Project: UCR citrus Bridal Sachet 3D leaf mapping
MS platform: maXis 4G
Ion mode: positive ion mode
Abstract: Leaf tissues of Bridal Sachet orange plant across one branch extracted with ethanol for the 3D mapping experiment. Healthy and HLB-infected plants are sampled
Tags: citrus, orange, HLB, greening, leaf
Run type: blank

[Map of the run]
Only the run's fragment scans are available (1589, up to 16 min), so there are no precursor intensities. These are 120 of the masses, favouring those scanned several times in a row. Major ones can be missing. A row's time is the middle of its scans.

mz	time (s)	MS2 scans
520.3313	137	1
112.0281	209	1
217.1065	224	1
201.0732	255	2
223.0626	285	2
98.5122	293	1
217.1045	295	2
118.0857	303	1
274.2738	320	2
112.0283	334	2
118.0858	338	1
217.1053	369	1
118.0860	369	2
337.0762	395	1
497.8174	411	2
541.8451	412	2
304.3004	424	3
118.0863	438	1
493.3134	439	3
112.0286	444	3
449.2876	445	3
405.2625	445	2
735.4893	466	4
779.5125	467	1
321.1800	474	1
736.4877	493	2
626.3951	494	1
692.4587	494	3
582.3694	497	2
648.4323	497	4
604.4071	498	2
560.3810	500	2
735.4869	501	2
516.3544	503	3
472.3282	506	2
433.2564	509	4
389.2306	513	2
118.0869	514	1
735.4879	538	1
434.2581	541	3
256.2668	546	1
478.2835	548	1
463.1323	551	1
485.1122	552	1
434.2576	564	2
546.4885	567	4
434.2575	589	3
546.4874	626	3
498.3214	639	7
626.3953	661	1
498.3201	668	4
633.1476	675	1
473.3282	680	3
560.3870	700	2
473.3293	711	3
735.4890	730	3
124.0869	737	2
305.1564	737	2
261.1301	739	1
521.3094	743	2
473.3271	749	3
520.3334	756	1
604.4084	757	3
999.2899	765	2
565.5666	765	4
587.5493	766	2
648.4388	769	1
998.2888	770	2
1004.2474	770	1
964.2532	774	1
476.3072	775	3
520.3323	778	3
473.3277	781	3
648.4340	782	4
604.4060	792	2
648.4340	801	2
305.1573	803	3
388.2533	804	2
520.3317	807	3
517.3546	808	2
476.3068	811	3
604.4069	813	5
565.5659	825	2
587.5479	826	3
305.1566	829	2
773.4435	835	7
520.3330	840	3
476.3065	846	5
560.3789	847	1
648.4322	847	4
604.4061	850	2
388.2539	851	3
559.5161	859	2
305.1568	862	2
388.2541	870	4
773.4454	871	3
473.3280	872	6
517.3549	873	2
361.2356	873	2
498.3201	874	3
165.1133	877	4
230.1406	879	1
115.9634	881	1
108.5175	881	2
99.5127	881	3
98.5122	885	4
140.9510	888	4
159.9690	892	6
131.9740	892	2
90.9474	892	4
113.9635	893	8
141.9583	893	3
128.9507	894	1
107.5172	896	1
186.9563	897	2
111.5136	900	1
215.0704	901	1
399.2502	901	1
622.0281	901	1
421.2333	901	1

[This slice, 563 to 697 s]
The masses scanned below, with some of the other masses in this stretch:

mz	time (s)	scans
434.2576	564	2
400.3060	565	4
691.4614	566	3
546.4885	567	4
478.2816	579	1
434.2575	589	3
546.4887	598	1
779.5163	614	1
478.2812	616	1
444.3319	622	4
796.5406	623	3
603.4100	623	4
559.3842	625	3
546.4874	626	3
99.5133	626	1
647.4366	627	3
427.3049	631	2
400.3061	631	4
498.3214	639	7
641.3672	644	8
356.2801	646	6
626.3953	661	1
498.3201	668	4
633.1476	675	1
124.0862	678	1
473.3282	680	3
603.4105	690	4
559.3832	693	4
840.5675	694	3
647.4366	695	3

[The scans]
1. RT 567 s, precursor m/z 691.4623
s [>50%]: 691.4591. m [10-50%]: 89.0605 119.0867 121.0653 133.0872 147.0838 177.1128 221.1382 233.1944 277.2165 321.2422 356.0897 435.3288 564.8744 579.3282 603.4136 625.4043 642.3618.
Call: Tentative composition C36H67O12+.

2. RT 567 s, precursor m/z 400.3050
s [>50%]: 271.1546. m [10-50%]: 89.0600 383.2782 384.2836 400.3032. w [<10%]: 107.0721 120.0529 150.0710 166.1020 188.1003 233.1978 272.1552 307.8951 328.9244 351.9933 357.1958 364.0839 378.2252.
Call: Ion formula C22H42NO5+; adduct and structure open. This scan alone may not settle the call. Estimated probability 0.97.
Annotated peaks:
  m/z 400.3032 precursor
  m/z 383.2782 C22H39O5+
  m/z 271.1546 C14H23O5+

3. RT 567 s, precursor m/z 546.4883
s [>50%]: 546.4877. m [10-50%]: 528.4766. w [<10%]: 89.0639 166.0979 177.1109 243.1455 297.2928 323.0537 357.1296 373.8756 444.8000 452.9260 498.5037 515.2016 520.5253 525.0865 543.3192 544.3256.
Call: Losses from the precursor: H2O to 528.4766.

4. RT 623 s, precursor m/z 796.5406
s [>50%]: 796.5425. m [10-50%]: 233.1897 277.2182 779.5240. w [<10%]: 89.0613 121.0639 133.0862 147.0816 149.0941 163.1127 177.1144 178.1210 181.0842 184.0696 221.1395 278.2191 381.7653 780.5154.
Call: Ion formula C40H78NO14+; adduct and structure open. Estimated probability 0.96.
Annotated peaks:
  m/z 796.5425 precursor
  m/z 181.0842 C10H13O3+
  m/z 178.1210 C11H16NO+
  m/z 163.1127 C11H15O+
  m/z 149.0941 C10H13O+
  m/z 121.0639 C8H9O+

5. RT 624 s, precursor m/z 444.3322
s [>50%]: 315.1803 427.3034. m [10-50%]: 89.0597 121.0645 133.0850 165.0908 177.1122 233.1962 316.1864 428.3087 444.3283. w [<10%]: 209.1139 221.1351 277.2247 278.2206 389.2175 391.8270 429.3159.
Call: [M+NH4]+ of C24H42O6, probably CC(C)(C)CC(C)(C)c1ccc(OCCOCCOCCOCCOCCO)cc1. Estimated probability 0.72.
Annotated peaks:
  m/z 444.3283 precursor
  m/z 427.3034 C24H43O6+
  m/z 315.1803 C16H27O6+ (*c1ccc(OCCOCCOCCOCCOCCO)cc1)
  m/z 121.0645 C8H9O+
Ranked candidates for C24H42O6 [M+NH4]+:
  CC(C)(C)CC(C)(C)c1ccc(OCCOCCOCCOCCOCCO)cc1 (0.72)
  CCCCCC(C)(C)c1ccc(OCCOCCOCCOCCOCCO)cc1 (0.05)
  something else (0.23)

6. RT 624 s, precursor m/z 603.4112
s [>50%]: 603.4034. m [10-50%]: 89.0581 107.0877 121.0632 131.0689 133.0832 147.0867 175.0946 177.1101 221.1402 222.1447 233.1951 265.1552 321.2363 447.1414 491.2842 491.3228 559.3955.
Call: Tentative composition C32H59O10+. This scan alone may not settle the call.

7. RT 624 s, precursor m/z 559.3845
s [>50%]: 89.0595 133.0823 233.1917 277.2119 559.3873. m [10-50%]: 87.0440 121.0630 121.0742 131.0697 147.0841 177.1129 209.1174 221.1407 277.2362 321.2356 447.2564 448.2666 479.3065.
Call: Tentative composition C30H55O9+. This scan alone may not settle the call.

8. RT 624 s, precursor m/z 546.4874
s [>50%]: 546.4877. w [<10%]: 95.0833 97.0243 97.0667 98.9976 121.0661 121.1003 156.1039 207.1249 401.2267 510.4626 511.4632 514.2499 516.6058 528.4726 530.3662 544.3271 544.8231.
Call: Losses from the precursor: H2O to 528.4726, 2 H2O to 510.4626.

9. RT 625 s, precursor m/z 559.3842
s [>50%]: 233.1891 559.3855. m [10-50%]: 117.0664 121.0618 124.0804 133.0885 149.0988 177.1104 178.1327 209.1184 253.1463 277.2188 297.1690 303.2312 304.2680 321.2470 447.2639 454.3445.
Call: Tentative composition C30H55O9+. This scan alone may not settle the call. Much of the strong signal is not assigned to this ion.

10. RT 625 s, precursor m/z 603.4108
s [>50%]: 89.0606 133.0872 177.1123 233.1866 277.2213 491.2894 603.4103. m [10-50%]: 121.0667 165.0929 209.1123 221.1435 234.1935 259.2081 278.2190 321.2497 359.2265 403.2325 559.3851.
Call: Tentative composition C32H59O10+. This scan alone may not settle the call.

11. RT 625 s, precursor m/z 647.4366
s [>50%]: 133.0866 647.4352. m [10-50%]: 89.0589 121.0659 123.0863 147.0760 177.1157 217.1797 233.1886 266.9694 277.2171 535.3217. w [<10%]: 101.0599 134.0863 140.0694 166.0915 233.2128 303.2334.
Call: Tentative composition C34H63O11+. This scan alone may not settle the call.

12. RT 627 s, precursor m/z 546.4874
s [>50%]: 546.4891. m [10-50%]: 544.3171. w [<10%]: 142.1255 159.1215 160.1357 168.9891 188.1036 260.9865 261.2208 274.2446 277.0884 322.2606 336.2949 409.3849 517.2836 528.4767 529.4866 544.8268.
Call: Tentative composition C35H64NO3+.

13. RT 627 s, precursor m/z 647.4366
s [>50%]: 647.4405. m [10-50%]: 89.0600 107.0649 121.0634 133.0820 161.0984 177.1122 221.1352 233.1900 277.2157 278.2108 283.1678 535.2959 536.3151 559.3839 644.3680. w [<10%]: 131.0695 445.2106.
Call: Tentative composition C34H63O11+.

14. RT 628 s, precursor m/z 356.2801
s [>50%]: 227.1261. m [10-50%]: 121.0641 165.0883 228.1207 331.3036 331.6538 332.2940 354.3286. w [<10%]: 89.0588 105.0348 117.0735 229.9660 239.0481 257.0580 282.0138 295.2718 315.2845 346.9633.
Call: Tentative composition C20H38NO4+. Estimated probability 0.83.
Annotated peaks:
  m/z 228.1207 C11H18NO4+
  m/z 227.1261 C12H19O4+
  m/z 121.0641 C8H9O+

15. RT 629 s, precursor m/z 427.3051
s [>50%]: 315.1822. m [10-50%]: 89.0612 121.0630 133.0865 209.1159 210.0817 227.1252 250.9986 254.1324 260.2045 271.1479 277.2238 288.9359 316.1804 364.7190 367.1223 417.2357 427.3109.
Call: Ion formula C24H43O6+; adduct and structure open. Another ion of the same compound would help confirm this.

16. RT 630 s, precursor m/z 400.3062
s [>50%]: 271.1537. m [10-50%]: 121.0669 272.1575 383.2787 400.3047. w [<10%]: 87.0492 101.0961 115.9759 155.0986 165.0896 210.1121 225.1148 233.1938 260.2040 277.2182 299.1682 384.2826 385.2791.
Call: [M+NH4]+ of C22H38O5; best candidate, uncertain: Triton X-45(n=4), CC(C)(C)CC(C)(C)c1ccc(OCCOCCOCCOCCO)cc1. This scan alone may not settle the call. Estimated probability 0.55.
Annotated peaks:
  m/z 400.3047 precursor
  m/z 383.2787 C22H39O5+
  m/z 271.1537 C14H23O5+
Ranked candidates for C22H38O5 [M+NH4]+:
  Triton X-45(n=4), CC(C)(C)CC(C)(C)c1ccc(OCCOCCOCCOCCO)cc1 (0.55)
  CCCCCC(C)(C)c1ccc(OCCOCCOCCOCCO)cc1 (0.03)
  something else (0.42)

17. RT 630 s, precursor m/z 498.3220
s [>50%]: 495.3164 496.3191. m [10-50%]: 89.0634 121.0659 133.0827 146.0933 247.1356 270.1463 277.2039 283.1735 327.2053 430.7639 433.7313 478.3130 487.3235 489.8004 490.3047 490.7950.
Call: Tentative composition C23H48NO10+. This spectrum alone may not be enough to confirm it. Much of the strong signal is not assigned to this ion.

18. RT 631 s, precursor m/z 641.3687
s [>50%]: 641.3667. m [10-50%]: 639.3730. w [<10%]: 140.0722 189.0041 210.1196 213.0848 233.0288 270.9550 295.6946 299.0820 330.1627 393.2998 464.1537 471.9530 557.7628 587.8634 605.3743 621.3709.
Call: Tentative composition C32H58KO10+. Another ion of the same compound would help confirm this.

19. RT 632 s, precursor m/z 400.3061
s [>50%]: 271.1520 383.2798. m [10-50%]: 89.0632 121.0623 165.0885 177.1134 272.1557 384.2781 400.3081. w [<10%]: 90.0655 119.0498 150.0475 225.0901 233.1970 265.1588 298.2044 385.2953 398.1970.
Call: Tentative composition C22H42NO5+. Estimated probability 0.66.
Annotated peaks:
  m/z 400.3081 precursor
  m/z 383.2798 C22H39O5+
  m/z 271.1520 C14H23O5+
  m/z 119.0498 C8H7O+

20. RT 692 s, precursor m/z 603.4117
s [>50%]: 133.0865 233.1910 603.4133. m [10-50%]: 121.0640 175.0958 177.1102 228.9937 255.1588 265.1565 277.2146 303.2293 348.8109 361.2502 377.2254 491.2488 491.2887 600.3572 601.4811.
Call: Tentative composition C32H59O10+. This scan alone may not settle the call. Estimated probability 0.82.
Annotated peaks:
  m/z 603.4133 precursor
  m/z 303.2293 C20H31O2+
  m/z 277.2146 C18H29O2+
  m/z 265.1565 C19H21O+
  m/z 255.1588 C14H23O4+
  m/z 175.0958 C8H15O4+
  m/z 121.0640 C8H9O+
Ranked candidates for C32H58O10 [M+H]+:
  Igepal CA, CC(C)(C)CC(C)(C)c1ccc(OCCOCCOCCOCCOCCOCCOCCOCCOCCO)cc1 (0.27)
  CCCCCCCCc1ccc(OCCOCCOCCOCCOCCOCCOCCOCCOCCO)cc1 (0.09)
  CC(C)CCCCCc1ccc(OCCOCCOCCOCCOCCOCCOCCOCCOCCO)cc1 (0.04)
  CCCCCCCCc1ccccc1OCCOCCOCCOCCOCCOCCOCCOCCOCCO (0.03)
  something else (0.57)

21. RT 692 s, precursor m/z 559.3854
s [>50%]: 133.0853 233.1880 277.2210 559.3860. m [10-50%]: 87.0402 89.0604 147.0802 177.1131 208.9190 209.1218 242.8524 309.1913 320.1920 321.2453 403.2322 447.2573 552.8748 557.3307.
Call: Tentative composition C30H55O9+. This scan alone may not settle the call.

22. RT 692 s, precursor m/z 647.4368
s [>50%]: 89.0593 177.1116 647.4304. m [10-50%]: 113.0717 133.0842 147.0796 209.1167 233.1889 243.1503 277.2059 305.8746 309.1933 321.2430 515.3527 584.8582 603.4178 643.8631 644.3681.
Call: Tentative composition C34H63O11+.

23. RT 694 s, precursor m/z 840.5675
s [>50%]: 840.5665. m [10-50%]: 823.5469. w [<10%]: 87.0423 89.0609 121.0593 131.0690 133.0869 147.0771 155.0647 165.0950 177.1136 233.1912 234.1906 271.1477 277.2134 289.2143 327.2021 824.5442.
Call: Ion formula C42H82NO15+; adduct and structure open. This scan alone may not settle the call. Estimated probability 0.92.
Annotated peaks:
  m/z 840.5665 precursor
  m/z 327.2021 C14H31O8+
  m/z 289.2143 C19H29O2+
  m/z 277.2134 C18H29O2+
  m/z 271.1477 C21H19+
  m/z 131.0690 C6H11O3+
  m/z 89.0609 C4H9O2+
  m/z 87.0423 C4H7O2+

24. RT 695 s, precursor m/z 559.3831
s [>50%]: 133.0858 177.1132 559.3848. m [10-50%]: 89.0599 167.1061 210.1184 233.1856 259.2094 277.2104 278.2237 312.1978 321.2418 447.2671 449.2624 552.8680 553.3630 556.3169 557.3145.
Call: Tentative composition C30H55O9+.

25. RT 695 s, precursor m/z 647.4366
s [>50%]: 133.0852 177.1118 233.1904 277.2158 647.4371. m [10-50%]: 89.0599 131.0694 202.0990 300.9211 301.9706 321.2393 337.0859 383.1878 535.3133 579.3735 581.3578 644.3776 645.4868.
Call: Tentative composition C34H63O11+. Estimated probability 0.59.
Annotated peaks:
  m/z 647.4371 precursor
  m/z 579.3735 C29H55O11+
  m/z 535.3133 C26H47O11+
  m/z 383.1878 C16H31O10+
  m/z 321.2393 C20H33O3+
  m/z 277.2158 C18H29O2+
  m/z 131.0694 C6H11O3+
  m/z 89.0599 C4H9O2+
Ranked candidates for C34H62O11 [M+H]+:
  CC(C)(C)c1ccc(OCCOCCOCCOCCOCCOCCOCCOCCOCCOCCO)c(C(C)(C)C)c1 (0.18)
  Oxtoxynol-10, CC(C)(C)CC(C)(C)c1ccc(OCCOCCOCCOCCOCCOCCOCCOCCOCCOCCO)cc1 (0.12)
  CCCCCCCCc1ccc(OCCOCCOCCOCCOCCOCCOCCOCCOCCOCCO)cc1 (0.06)
  CC(C)CCCCCc1ccc(OCCOCCOCCOCCOCCOCCOCCOCCOCCOCCO)cc1 (0.04)
  CCCCCCCCc1ccc(C(O)COCCOCCOCCOCCOCCOCCOCCOCCOCCO)cc1 (0.04)
  something else (0.56)

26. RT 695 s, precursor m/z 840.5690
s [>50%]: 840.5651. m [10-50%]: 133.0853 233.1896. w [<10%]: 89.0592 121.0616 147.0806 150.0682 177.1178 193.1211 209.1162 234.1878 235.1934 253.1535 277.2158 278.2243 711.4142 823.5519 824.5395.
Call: Ion formula C42H82NO15+; adduct and structure open. This scan alone may not settle the call. Estimated probability 0.92.
Annotated peaks:
  m/z 840.5651 precursor
  m/z 824.5395 C41H78NO15+
  m/z 711.4142 C34H63O15+
  m/z 277.2158 C18H29O2+
  m/z 209.1162 C12H17O3+
  m/z 193.1211 C12H17O2+
  m/z 147.0806 C10H11O+
  m/z 89.0592 C4H9O2+

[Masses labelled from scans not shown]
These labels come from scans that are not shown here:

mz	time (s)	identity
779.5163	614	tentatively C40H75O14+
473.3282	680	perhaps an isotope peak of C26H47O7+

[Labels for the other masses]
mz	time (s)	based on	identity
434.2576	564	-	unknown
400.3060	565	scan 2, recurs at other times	probably C22H42NO5+ (perhaps background, or a peak's tail)
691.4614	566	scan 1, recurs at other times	tentatively C36H67O12+ (perhaps background, or a peak's tail)
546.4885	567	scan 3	unknown
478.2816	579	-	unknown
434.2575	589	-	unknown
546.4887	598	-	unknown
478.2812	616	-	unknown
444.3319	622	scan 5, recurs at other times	likely CC(C)(C)CC(C)(C)c1ccc(OCCOCCOCCOCCOCCO)cc1, C24H42O6 [M+NH4]+, usually a lab contaminant (perhaps background, or a peak's tail)
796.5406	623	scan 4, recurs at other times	C40H78NO14+ (perhaps background, or a peak's tail)
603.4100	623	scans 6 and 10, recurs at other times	tentatively C32H59O10+ (perhaps background, or a peak's tail)
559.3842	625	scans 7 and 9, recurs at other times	tentatively C30H55O9+ (perhaps background, or a peak's tail)
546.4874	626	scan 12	tentatively C35H64NO3+
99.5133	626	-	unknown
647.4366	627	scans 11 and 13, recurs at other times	tentatively C34H63O11+ (perhaps background, or a peak's tail)
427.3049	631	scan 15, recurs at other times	probably C24H43O6+ (perhaps background, or a peak's tail)
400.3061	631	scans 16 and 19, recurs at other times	tentatively Triton X-45(n=4), C22H38O5 [M+NH4]+, usually a lab contaminant (perhaps background, or a peak's tail)
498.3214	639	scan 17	tentatively C23H48NO10+ (the spectrum may be mixed)
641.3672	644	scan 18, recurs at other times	tentatively C32H58KO10+ (perhaps background, or a peak's tail)
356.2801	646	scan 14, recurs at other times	tentatively C20H38NO4+ (perhaps background, or a peak's tail)
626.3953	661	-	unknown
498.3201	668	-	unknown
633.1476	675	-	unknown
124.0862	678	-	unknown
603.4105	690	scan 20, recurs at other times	tentatively C32H59O10+ (perhaps background, or a peak's tail)
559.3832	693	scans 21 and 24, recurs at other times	tentatively C30H55O9+ (perhaps background, or a peak's tail)
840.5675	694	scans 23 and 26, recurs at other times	probably C42H82NO15+ (perhaps background, or a peak's tail)
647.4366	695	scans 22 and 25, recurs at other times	tentatively C34H63O11+ (perhaps background, or a peak's tail)